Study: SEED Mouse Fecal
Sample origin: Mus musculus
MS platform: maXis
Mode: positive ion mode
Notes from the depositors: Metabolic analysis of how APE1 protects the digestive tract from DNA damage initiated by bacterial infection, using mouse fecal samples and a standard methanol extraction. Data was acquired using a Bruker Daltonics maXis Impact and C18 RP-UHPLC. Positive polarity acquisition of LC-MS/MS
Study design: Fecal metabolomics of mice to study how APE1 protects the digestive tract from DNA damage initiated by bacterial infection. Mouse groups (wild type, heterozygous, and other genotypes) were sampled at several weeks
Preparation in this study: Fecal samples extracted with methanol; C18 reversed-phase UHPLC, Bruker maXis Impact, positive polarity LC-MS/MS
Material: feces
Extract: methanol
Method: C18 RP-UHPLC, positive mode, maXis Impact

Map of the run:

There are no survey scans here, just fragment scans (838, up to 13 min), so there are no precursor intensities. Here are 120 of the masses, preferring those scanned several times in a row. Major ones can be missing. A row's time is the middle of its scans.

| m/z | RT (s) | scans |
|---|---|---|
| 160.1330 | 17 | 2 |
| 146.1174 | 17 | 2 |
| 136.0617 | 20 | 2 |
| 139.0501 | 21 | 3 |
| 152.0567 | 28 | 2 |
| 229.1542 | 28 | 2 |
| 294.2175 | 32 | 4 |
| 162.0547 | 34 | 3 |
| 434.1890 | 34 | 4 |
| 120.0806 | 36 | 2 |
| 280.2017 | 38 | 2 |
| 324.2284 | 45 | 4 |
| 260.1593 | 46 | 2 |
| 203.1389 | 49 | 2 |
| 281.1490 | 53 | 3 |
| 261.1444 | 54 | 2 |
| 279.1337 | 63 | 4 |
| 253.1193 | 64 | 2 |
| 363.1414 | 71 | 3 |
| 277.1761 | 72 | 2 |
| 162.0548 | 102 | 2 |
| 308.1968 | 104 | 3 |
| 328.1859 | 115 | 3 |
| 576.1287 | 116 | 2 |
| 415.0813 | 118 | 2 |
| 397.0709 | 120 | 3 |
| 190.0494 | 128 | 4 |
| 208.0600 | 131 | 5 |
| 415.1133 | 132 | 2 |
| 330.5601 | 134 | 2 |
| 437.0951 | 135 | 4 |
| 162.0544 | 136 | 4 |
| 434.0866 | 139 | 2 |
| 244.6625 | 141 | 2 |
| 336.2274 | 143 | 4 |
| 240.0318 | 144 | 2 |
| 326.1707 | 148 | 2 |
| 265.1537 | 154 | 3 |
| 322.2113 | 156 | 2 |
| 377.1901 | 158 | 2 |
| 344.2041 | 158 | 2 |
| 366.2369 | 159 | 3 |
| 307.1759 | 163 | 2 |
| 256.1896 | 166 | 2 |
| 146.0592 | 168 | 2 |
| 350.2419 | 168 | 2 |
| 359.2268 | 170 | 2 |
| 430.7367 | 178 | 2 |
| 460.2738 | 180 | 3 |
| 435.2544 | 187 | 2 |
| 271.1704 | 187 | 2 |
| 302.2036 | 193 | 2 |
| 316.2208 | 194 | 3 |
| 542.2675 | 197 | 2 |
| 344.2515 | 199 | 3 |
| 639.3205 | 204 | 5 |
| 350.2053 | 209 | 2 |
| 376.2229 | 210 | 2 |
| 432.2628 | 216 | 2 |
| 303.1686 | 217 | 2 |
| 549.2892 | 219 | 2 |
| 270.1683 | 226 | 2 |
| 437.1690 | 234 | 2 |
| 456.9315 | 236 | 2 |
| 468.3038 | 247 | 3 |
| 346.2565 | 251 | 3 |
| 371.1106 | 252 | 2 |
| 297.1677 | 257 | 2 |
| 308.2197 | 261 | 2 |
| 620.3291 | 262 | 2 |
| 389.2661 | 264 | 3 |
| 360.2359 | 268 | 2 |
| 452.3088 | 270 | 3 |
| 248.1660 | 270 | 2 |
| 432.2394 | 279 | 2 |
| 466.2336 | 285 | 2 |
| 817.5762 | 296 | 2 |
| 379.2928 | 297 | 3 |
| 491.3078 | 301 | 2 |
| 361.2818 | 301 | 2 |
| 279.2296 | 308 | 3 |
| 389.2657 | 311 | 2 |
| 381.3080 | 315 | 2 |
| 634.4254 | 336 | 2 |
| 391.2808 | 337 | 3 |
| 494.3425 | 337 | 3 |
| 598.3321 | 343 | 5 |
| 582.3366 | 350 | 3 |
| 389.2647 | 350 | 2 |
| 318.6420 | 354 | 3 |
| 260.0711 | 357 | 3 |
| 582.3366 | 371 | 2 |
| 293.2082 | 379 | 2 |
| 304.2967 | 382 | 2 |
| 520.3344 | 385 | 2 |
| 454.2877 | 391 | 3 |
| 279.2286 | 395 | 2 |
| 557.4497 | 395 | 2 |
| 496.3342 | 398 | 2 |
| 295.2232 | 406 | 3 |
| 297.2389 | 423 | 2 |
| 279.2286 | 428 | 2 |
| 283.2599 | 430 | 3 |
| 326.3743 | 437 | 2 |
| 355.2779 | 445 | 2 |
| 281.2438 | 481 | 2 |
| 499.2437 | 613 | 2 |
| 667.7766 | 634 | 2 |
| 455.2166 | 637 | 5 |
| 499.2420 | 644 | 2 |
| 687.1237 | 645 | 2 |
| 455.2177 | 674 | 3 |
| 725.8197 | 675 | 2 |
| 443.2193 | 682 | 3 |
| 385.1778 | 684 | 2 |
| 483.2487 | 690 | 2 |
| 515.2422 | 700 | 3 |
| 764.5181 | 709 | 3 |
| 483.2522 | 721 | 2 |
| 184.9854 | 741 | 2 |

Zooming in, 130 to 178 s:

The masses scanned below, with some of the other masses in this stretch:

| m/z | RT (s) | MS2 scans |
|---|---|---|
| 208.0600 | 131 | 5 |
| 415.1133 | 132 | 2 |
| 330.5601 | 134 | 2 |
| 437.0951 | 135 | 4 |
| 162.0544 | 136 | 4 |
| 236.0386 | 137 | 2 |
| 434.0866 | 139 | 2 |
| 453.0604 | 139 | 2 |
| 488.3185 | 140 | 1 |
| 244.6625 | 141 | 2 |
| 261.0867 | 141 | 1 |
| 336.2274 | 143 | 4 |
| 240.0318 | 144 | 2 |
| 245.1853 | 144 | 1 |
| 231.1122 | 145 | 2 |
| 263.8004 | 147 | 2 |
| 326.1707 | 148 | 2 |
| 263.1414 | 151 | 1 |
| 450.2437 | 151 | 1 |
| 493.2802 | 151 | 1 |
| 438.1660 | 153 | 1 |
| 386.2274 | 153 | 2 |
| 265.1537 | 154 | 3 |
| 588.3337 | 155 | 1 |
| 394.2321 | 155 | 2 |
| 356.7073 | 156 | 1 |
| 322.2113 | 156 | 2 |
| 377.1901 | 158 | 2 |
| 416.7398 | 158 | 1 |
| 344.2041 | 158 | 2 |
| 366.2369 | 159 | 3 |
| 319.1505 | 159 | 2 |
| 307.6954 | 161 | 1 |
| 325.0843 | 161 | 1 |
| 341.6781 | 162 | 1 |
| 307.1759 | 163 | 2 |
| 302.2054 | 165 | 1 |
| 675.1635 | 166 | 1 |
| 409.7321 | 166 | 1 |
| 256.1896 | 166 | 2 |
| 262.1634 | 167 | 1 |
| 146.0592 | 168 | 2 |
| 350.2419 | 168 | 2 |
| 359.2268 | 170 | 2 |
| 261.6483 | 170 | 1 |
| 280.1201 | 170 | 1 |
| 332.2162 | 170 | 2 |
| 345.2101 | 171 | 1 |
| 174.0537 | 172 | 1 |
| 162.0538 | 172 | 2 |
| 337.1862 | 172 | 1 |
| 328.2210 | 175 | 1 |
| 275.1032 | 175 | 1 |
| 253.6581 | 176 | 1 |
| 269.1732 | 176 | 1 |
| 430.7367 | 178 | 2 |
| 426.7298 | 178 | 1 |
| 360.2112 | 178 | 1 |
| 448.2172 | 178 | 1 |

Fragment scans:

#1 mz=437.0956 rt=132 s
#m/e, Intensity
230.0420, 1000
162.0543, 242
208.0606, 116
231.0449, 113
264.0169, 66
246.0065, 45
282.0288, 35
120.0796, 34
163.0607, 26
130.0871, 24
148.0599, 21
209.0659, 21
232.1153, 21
Best ion formula, uncertain: C20H18N2NaO8+.
Fragment ions: m/z 208.0606 C10H10NO4+ | m/z 162.0543 C9H8NO2+

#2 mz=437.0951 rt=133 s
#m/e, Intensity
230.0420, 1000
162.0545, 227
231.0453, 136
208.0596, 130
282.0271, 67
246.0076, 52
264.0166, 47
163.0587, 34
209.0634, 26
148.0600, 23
Best ion formula, uncertain: C20H18N2NaO8+.
Fragment ions: m/z 208.0596 C10H10NO4+ | m/z 162.0545 C9H8NO2+

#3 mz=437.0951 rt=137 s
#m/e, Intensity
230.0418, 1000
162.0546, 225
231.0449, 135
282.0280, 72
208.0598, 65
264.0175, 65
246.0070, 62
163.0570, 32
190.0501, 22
Best ion formula, uncertain: C20H18N2NaO8+.
Fragment ions: m/z 208.0598 C10H10NO4+ | m/z 162.0546 C9H8NO2+

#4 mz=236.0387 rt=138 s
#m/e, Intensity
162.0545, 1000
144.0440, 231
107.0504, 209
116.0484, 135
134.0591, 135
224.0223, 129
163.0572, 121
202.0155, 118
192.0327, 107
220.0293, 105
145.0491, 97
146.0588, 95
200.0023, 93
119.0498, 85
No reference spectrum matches. Ranked ion formulas (unconfirmed): C11H10NO3S+, score 0.12.

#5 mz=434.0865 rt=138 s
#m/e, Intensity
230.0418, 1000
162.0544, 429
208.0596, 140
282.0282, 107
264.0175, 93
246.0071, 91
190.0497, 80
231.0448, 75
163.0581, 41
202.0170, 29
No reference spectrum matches. Ranked ion formulas (unconfirmed): C20H20NO8S+, score 0.20.

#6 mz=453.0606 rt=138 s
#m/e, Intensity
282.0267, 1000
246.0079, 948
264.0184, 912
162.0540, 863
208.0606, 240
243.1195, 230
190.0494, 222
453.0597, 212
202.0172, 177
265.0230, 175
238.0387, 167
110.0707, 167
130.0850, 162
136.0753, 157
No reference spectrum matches. Ranked ion formulas (unconfirmed): C15H21N2O10S2+, score 0.23.

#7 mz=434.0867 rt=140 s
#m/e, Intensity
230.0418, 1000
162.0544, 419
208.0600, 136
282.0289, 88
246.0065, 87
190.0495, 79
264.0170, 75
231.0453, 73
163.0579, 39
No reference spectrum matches. Ranked ion formulas (unconfirmed): C20H20NO8S+, score 0.28.

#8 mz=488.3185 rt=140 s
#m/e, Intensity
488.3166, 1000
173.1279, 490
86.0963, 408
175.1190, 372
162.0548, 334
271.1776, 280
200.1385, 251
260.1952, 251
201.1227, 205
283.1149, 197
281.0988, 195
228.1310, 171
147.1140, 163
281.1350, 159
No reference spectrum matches. Formula: undetermined. Fragments with one fitting formula: 86.0963 C5H12N+.

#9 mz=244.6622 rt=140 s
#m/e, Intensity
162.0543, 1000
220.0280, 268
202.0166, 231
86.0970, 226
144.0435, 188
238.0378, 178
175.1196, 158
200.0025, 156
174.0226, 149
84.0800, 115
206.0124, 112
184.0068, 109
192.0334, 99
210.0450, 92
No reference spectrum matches. Formula: undetermined.

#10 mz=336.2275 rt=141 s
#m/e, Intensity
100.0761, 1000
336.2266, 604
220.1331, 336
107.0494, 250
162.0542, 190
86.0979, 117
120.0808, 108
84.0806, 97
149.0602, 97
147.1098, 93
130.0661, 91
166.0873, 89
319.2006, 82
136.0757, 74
Ion C18H30N3O3+, likely [M+H]+ of C18H29N3O3; structure open. Class: Phenols. A better scan would help confirm this.
Fragment ions: m/z 336.2266 C18H30N3O3+ (precursor) | m/z 319.2006 C18H27N2O3+ (NH3 lost) | m/z 220.1331 C13H18NO2+ | m/z 162.0542 C9H8NO2+ | m/z 149.0602 C9H9O2+ | m/z 136.0757 C8H10NO+ | m/z 130.0661 C9H8N+ | m/z 120.0808 C8H10N+ | m/z 107.0494 C7H7O+ | m/z 100.0761 C5H10NO+ | m/z 84.0806 C5H10N+
Chance of each structure for C18H29N3O3 [M+H]+: CC(=O)NCCCCNCCCNC(=O)CCc1ccc(O)cc1 (in silico), p=20% | none of these, p=80%

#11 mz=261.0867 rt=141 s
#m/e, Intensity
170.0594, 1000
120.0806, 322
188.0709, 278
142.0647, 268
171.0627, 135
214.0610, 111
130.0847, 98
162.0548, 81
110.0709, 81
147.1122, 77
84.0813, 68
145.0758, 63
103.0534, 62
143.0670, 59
Best ion formula, uncertain: C13H13N2O4+.
Fragment ions: m/z 188.0709 C11H10NO2+ (C2H3NO2 lost) | m/z 170.0594 C11H8NO+ (C2H5NO3 lost) | m/z 162.0548 C9H8NO2+ (C4H5NO2 lost) | m/z 145.0758 C9H9N2+ | m/z 142.0647 C10H8N+ | m/z 120.0806 C8H10N+ | m/z 103.0534 C8H7+
Chance of each structure for C13H12N2O4 [M+H]+: O=CC(=O)NC(Cc1c[nH]c2ccccc12)C(=O)O (in silico), p=17% | none of these, p=83%

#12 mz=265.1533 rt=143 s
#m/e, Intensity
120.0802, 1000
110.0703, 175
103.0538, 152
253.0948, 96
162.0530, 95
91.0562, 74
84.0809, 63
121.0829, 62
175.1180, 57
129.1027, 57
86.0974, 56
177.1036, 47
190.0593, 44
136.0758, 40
Ion C14H21N2O3+, likely [M+H]+ of C14H20N2O3; structure open.
Fragment ions: m/z 162.0530 C9H8NO2+ | m/z 129.1027 C6H13N2O+ | m/z 120.0802 C8H10N+ | m/z 103.0538 C8H7+ | m/z 86.0974 C5H12N+ | m/z 84.0809 C5H10N+
Chance of each structure for C14H20N2O3 [M+H]+: Phenylalanylvaline, CC(C)C(NC(=O)C(N)Cc1ccccc1)C(=O)O, p=26% | Valylphenylalanine, CC(C)C(N)C(=O)NC(Cc1ccccc1)C(=O)O, p=8% | none of these, p=66%

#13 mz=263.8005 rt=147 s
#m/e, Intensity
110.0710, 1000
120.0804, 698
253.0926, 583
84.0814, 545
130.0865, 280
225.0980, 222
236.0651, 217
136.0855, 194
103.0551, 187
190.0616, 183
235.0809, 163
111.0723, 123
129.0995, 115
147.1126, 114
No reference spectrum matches. Formula: undetermined.

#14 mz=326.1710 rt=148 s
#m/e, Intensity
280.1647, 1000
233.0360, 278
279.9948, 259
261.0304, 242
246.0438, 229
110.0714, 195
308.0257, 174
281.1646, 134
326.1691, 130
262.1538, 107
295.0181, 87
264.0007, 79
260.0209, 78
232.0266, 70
Best ion formula, uncertain: C15H24N3O5+. A better scan would help confirm this.

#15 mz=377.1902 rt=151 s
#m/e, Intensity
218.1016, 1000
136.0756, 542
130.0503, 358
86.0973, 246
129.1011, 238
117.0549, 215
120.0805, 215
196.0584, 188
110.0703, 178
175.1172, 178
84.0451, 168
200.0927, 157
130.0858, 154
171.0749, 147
Ion C16H29N2O8+, likely [M+H]+ of C16H28N2O8; structure open. A better scan would help confirm this.
Fragment ions: m/z 218.1016 C9H16NO5+ | m/z 196.0584 C9H10NO4+ | m/z 171.0749 C7H11N2O3+ | m/z 136.0756 C8H10NO+ | m/z 130.0858 C6H12NO2+ | m/z 130.0503 C5H8NO3+ | m/z 129.1011 C6H13N2O+ | m/z 120.0805 C8H10N+ | m/z 117.0549 C5H9O3+ | m/z 86.0973 C5H12N+ | m/z 84.0451 C4H6NO+

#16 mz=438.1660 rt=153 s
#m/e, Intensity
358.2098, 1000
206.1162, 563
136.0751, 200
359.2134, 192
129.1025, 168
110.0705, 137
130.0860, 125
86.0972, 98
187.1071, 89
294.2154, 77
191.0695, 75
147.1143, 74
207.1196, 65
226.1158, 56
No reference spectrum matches. Ranked ion formulas (unconfirmed): C20H28N3O6S+, score 0.10. Neutral losses: SO3 to 358.2098. Fragments with one fitting formula: 86.0972 C5H12N+.

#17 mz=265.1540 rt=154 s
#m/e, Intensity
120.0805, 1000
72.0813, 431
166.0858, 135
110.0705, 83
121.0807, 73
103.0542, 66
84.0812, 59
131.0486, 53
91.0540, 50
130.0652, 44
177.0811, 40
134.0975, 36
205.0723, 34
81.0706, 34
Ion C14H21N2O3+, likely [M+H]+ of C14H20N2O3; structure open. Class: Carboxylic acids and derivatives.
Fragment ions: m/z 166.0858 C9H12NO2+ (C5H9NO lost) | m/z 131.0486 C9H7O+ | m/z 130.0652 C9H8N+ | m/z 120.0805 C8H10N+ | m/z 103.0542 C8H7+ | m/z 91.0540 C7H7+ | m/z 84.0812 C5H10N+ | m/z 72.0813 C4H10N+
Chance of each structure for C14H20N2O3 [M+H]+: Valylphenylalanine, CC(C)C(N)C(=O)NC(Cc1ccccc1)C(=O)O, p=10% | none of these, p=90%

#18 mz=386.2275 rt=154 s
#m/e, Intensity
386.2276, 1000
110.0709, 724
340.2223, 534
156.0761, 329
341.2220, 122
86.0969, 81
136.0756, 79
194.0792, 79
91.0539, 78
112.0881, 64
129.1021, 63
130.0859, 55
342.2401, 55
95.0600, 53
Best ion formula, uncertain: C18H32N3O6+. Class: Carboxylic acids and derivatives. A better scan would help confirm this.
Fragment ions: m/z 386.2276 C18H32N3O6+ (precursor) | m/z 342.2401 C17H32N3O4+ (CO2 lost) | m/z 340.2223 C17H30N3O4+ (CH2O2 lost) | m/z 194.0792 C10H12NO3+ | m/z 156.0761 C6H10N3O2+ | m/z 136.0756 C8H10NO+ | m/z 130.0859 C6H12NO2+ | m/z 129.1021 C6H13N2O+ | m/z 110.0709 C5H8N3+ | m/z 95.0600 C5H7N2+ | m/z 91.0539 C7H7+ | m/z 86.0969 C5H12N+

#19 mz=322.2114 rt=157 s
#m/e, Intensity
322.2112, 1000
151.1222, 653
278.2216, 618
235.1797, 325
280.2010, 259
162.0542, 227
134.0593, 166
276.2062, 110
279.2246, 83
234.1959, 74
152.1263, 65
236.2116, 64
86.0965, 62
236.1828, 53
Composition C17H28N3O3+; not identified further. A better scan would help confirm this.
Fragment ions: m/z 322.2112 C17H28N3O3+ (precursor) | m/z 280.2010 C15H26N3O2+ (C2H2O lost) | m/z 278.2216 C16H28N3O+ (CO2 lost) | m/z 276.2062 C16H26N3O+ (CH2O2 lost) | m/z 236.2116 C14H26N3+ (C3H2O3 lost) | m/z 235.1797 C14H23N2O+ (C3H5NO2 lost) | m/z 234.1959 C14H24N3+ (C3H4O3 lost) | m/z 162.0542 C9H8NO2+ | m/z 151.1222 C9H15N2+ | m/z 134.0593 C8H8NO+ | m/z 86.0965 C5H12N+

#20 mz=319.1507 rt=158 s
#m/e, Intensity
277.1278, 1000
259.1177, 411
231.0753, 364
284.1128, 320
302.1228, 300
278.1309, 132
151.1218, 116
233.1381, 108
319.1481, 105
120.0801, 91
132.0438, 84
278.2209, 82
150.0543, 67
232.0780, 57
Best ion formula, uncertain: C14H19N6O3+. A better scan would help confirm this.
Fragment ions: m/z 319.1481 C14H19N6O3+ (precursor) | m/z 302.1228 C14H16N5O3+ (NH3 lost) | m/z 284.1128 C14H14N5O2+ (H2O + NH3 lost) | m/z 277.1278 C13H17N4O3+ (CH2N2 lost) | m/z 259.1177 C13H15N4O2+ (CH4N2O lost) | m/z 233.1381 C12H17N4O+ (C2H2N2O2 lost) | m/z 231.0753 C12H11N2O3+ (C2H8N4 lost) | m/z 151.1218 C9H15N2+ | m/z 150.0543 C8H8NO2+ | m/z 132.0438 C8H6NO+ | m/z 120.0801 C8H10N+

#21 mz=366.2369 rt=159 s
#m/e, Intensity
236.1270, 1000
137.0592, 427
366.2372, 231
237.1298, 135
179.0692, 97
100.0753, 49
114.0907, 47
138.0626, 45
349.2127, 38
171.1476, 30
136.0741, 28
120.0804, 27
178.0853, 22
Ion C19H32N3O4+, likely [M+H]+ of C19H31N3O4; structure open.
Fragment ions: m/z 366.2372 C19H32N3O4+ (precursor) | m/z 236.1270 C13H18NO3+ | m/z 179.0692 C10H11O3+ | m/z 137.0592 C8H9O2+ | m/z 114.0907 C6H12NO+ | m/z 100.0753 C5H10NO+

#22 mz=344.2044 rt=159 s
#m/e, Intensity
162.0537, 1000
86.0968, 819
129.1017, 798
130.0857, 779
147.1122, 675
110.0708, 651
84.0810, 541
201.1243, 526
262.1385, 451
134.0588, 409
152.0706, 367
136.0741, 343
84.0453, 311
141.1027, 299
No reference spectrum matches. Formula: undetermined. Fragments with one fitting formula: 86.0968 C5H12N+, 84.0810 C5H10N+, 84.0453 C4H6NO+.

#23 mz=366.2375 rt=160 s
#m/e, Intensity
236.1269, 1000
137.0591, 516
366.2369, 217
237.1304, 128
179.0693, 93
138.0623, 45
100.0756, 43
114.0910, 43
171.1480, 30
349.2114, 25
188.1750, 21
Ion C19H32N3O4+, likely [M+H]+ of C19H31N3O4; structure open.
Fragment ions: m/z 366.2369 C19H32N3O4+ (precursor) | m/z 236.1269 C13H18NO3+ | m/z 179.0693 C10H11O3+ | m/z 137.0591 C8H9O2+ | m/z 114.0910 C6H12NO+ | m/z 100.0756 C5H10NO+

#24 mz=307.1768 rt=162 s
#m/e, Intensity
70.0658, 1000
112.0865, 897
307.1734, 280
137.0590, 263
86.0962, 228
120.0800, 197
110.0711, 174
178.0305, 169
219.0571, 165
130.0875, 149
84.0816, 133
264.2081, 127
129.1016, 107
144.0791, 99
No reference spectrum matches. Formula: undetermined. Fragments with one fitting formula: 86.0962 C5H12N+, 84.0816 C5H10N+, 70.0658 C4H8N+.

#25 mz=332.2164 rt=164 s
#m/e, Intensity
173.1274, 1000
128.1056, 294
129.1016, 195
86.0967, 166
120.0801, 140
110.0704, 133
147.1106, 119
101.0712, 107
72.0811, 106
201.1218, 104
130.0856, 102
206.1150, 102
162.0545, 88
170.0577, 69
Ion C15H30N3O5+, likely [M+H]+ of C15H29N3O5; structure open.
Fragment ions: m/z 206.1150 C12H16NO2+ | m/z 201.1218 C9H17N2O3+ | m/z 173.1274 C8H17N2O2+ | m/z 170.0577 C11H8NO+ | m/z 162.0545 C9H8NO2+ | m/z 147.1106 C6H15N2O2+ | m/z 130.0856 C6H12NO2+ | m/z 129.1016 C6H13N2O+ | m/z 128.1056 C7H14NO+ | m/z 120.0801 C8H10N+ | m/z 110.0704 C5H8N3+ | m/z 101.0712 C4H9N2O+ | m/z 86.0967 C5H12N+ | m/z 72.0811 C4H10N+
Chance of each structure for C15H29N3O5 [M+H]+: Thr-Val-Ile, CCC(C)C(NC(=O)C(NC(=O)C(N)C(C)O)C(C)C)C(=O)O, p=19% | Thr-Val-Leu, CC(C)CC(NC(=O)C(NC(=O)C(N)C(C)O)C(C)C)C(=O)O, p=17% | none of these, p=64%

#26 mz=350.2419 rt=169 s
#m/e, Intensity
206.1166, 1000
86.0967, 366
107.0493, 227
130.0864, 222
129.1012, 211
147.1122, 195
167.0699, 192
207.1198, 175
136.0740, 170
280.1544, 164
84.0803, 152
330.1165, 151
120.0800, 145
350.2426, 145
Ion C19H32N3O3+, likely [M+H]+ of C19H31N3O3; structure open. A better scan would help confirm this.
Fragment ions: m/z 350.2426 C19H32N3O3+ (precursor) | m/z 206.1166 C12H16NO2+ | m/z 167.0699 C9H11O3+ | m/z 147.1122 C6H15N2O2+ | m/z 136.0740 C8H10NO+ | m/z 130.0864 C6H12NO2+ | m/z 129.1012 C6H13N2O+ | m/z 120.0800 C8H10N+ | m/z 107.0493 C7H7O+ | m/z 86.0967 C5H12N+ | m/z 84.0803 C5H10N+
Chance of each structure for C19H31N3O3 [M+H]+: CCC(=O)NCCCCNCCCNC(=O)CCc1ccc(O)cc1 (in silico), p=11% | none of these, p=89%

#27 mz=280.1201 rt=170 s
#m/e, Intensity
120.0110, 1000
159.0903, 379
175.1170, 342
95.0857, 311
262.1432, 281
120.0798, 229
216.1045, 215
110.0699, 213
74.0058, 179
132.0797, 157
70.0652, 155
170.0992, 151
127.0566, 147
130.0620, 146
Ion C11H22NO5S+, likely [M+H]+ of C11H21NO5S; structure open. Class: Carboxylic acids and derivatives. A better scan would help confirm this.
Fragment ions: m/z 216.1045 C10H18NO2S+ (CH2O2 + H2O lost) | m/z 170.0992 C9H16NS+ | m/z 132.0797 C9H10N+ | m/z 127.0566 C7H11S+ | m/z 120.0798 C8H10N+ | m/z 120.0110 C3H6NO2S+ | m/z 95.0857 C7H11+ | m/z 74.0058 C2H4NS+ | m/z 70.0652 C4H8N+
Chance of each structure for C11H21NO5S [M+H]+: CCCCCC(O)C(SCC(N)C(=O)O)C(=O)O (in silico), p=18% | none of these, p=82%

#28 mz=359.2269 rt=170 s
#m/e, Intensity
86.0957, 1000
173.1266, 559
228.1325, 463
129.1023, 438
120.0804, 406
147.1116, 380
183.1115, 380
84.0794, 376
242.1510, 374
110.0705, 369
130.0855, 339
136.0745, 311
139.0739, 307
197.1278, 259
Ion C16H31N4O5+, likely [M+H]+ of C16H30N4O5; structure open. A better scan would help confirm this.
Fragment ions: m/z 228.1325 C10H18N3O3+ | m/z 197.1278 C10H17N2O2+ | m/z 183.1115 C9H15N2O2+ | m/z 173.1266 C8H17N2O2+ | m/z 147.1116 C6H15N2O2+ | m/z 139.0739 C8H11O2+ | m/z 136.0745 C8H10NO+ | m/z 130.0855 C6H12NO2+ | m/z 129.1023 C6H13N2O+ | m/z 120.0804 C8H10N+ | m/z 110.0705 C5H8N3+ | m/z 86.0957 C5H12N+ | m/z 84.0794 C5H10N+

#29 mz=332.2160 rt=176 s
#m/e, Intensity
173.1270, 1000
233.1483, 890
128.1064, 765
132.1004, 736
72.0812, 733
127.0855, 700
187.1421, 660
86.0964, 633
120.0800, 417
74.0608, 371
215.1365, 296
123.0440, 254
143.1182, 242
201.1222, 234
Ion C15H30N3O5+, likely [M+H]+ of C15H29N3O5; structure open. Class: Polypeptides.
Fragment ions: m/z 233.1483 C10H21N2O4+ (C5H9NO lost) | m/z 215.1365 C10H19N2O3+ | m/z 201.1222 C9H17N2O3+ | m/z 187.1421 C9H19N2O2+ | m/z 173.1270 C8H17N2O2+ | m/z 143.1182 C7H15N2O+ | m/z 132.1004 C6H14NO2+ | m/z 128.1064 C7H14NO+ | m/z 127.0855 C6H11N2O+ | m/z 123.0440 C7H7O2+ | m/z 120.0800 C8H10N+ | m/z 86.0964 C5H12N+ | m/z 74.0608 C3H8NO+ | m/z 72.0812 C4H10N+
Chance of each structure for C15H29N3O5 [M+H]+: Val-Thr-Ile, CCC(C)C(NC(=O)C(NC(=O)C(N)C(C)C)C(C)O)C(=O)O, p=9% | Val-Thr-Leu, CC(C)CC(NC(=O)C(NC(=O)C(N)C(C)C)C(C)O)C(=O)O, p=4% | none of these, p=87%

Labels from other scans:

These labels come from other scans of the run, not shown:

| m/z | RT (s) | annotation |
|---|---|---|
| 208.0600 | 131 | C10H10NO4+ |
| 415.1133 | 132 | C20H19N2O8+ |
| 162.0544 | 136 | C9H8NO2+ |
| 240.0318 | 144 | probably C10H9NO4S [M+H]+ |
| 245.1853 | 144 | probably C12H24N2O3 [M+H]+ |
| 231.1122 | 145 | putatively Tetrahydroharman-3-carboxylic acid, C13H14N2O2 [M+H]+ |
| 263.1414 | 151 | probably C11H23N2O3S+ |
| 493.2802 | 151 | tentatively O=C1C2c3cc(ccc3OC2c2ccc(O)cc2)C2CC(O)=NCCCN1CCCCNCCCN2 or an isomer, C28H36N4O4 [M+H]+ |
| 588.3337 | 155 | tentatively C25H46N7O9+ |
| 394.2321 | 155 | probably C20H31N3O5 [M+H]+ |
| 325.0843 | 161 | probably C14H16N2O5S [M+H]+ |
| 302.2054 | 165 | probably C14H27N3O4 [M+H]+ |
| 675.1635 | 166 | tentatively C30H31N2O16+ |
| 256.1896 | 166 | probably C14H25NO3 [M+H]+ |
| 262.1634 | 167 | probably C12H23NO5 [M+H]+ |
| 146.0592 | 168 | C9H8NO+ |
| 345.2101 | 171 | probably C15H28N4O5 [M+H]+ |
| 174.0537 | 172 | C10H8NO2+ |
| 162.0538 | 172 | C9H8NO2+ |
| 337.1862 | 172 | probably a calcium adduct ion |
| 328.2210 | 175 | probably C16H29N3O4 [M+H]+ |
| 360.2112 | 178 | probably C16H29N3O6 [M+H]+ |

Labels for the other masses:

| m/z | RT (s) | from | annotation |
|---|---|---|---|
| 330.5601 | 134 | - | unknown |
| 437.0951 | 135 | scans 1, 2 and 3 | tentatively C20H18N2NaO8+ |
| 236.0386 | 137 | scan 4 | unknown |
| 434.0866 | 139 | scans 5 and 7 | unknown |
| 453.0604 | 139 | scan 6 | unknown |
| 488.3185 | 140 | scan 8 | unknown |
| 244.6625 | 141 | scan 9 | unknown |
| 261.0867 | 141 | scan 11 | tentatively C13H13N2O4+ |
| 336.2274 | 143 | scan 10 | probably C18H29N3O3 [M+H]+ |
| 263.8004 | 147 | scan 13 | unknown |
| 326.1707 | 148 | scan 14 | tentatively C15H24N3O5+ |
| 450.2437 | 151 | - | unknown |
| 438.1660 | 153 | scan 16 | unknown |
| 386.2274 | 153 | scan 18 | tentatively C18H32N3O6+ |
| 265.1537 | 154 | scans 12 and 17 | probably C14H20N2O3 [M+H]+ |
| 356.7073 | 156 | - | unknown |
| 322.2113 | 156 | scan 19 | probably C17H28N3O3+ |
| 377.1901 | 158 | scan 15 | probably C16H28N2O8 [M+H]+ |
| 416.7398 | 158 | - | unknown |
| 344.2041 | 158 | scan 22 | unknown |
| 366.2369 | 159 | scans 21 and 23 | probably C19H31N3O4 [M+H]+ |
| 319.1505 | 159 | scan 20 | tentatively C14H19N6O3+ |
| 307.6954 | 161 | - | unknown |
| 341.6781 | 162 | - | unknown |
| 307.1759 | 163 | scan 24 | unknown |
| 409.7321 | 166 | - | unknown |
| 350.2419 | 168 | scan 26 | probably C19H31N3O3 [M+H]+ |
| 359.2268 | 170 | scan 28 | probably C16H30N4O5 [M+H]+ |
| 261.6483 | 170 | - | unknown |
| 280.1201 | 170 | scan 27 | probably C11H21NO5S [M+H]+ |
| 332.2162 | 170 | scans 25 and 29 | probably C15H29N3O5 [M+H]+ |
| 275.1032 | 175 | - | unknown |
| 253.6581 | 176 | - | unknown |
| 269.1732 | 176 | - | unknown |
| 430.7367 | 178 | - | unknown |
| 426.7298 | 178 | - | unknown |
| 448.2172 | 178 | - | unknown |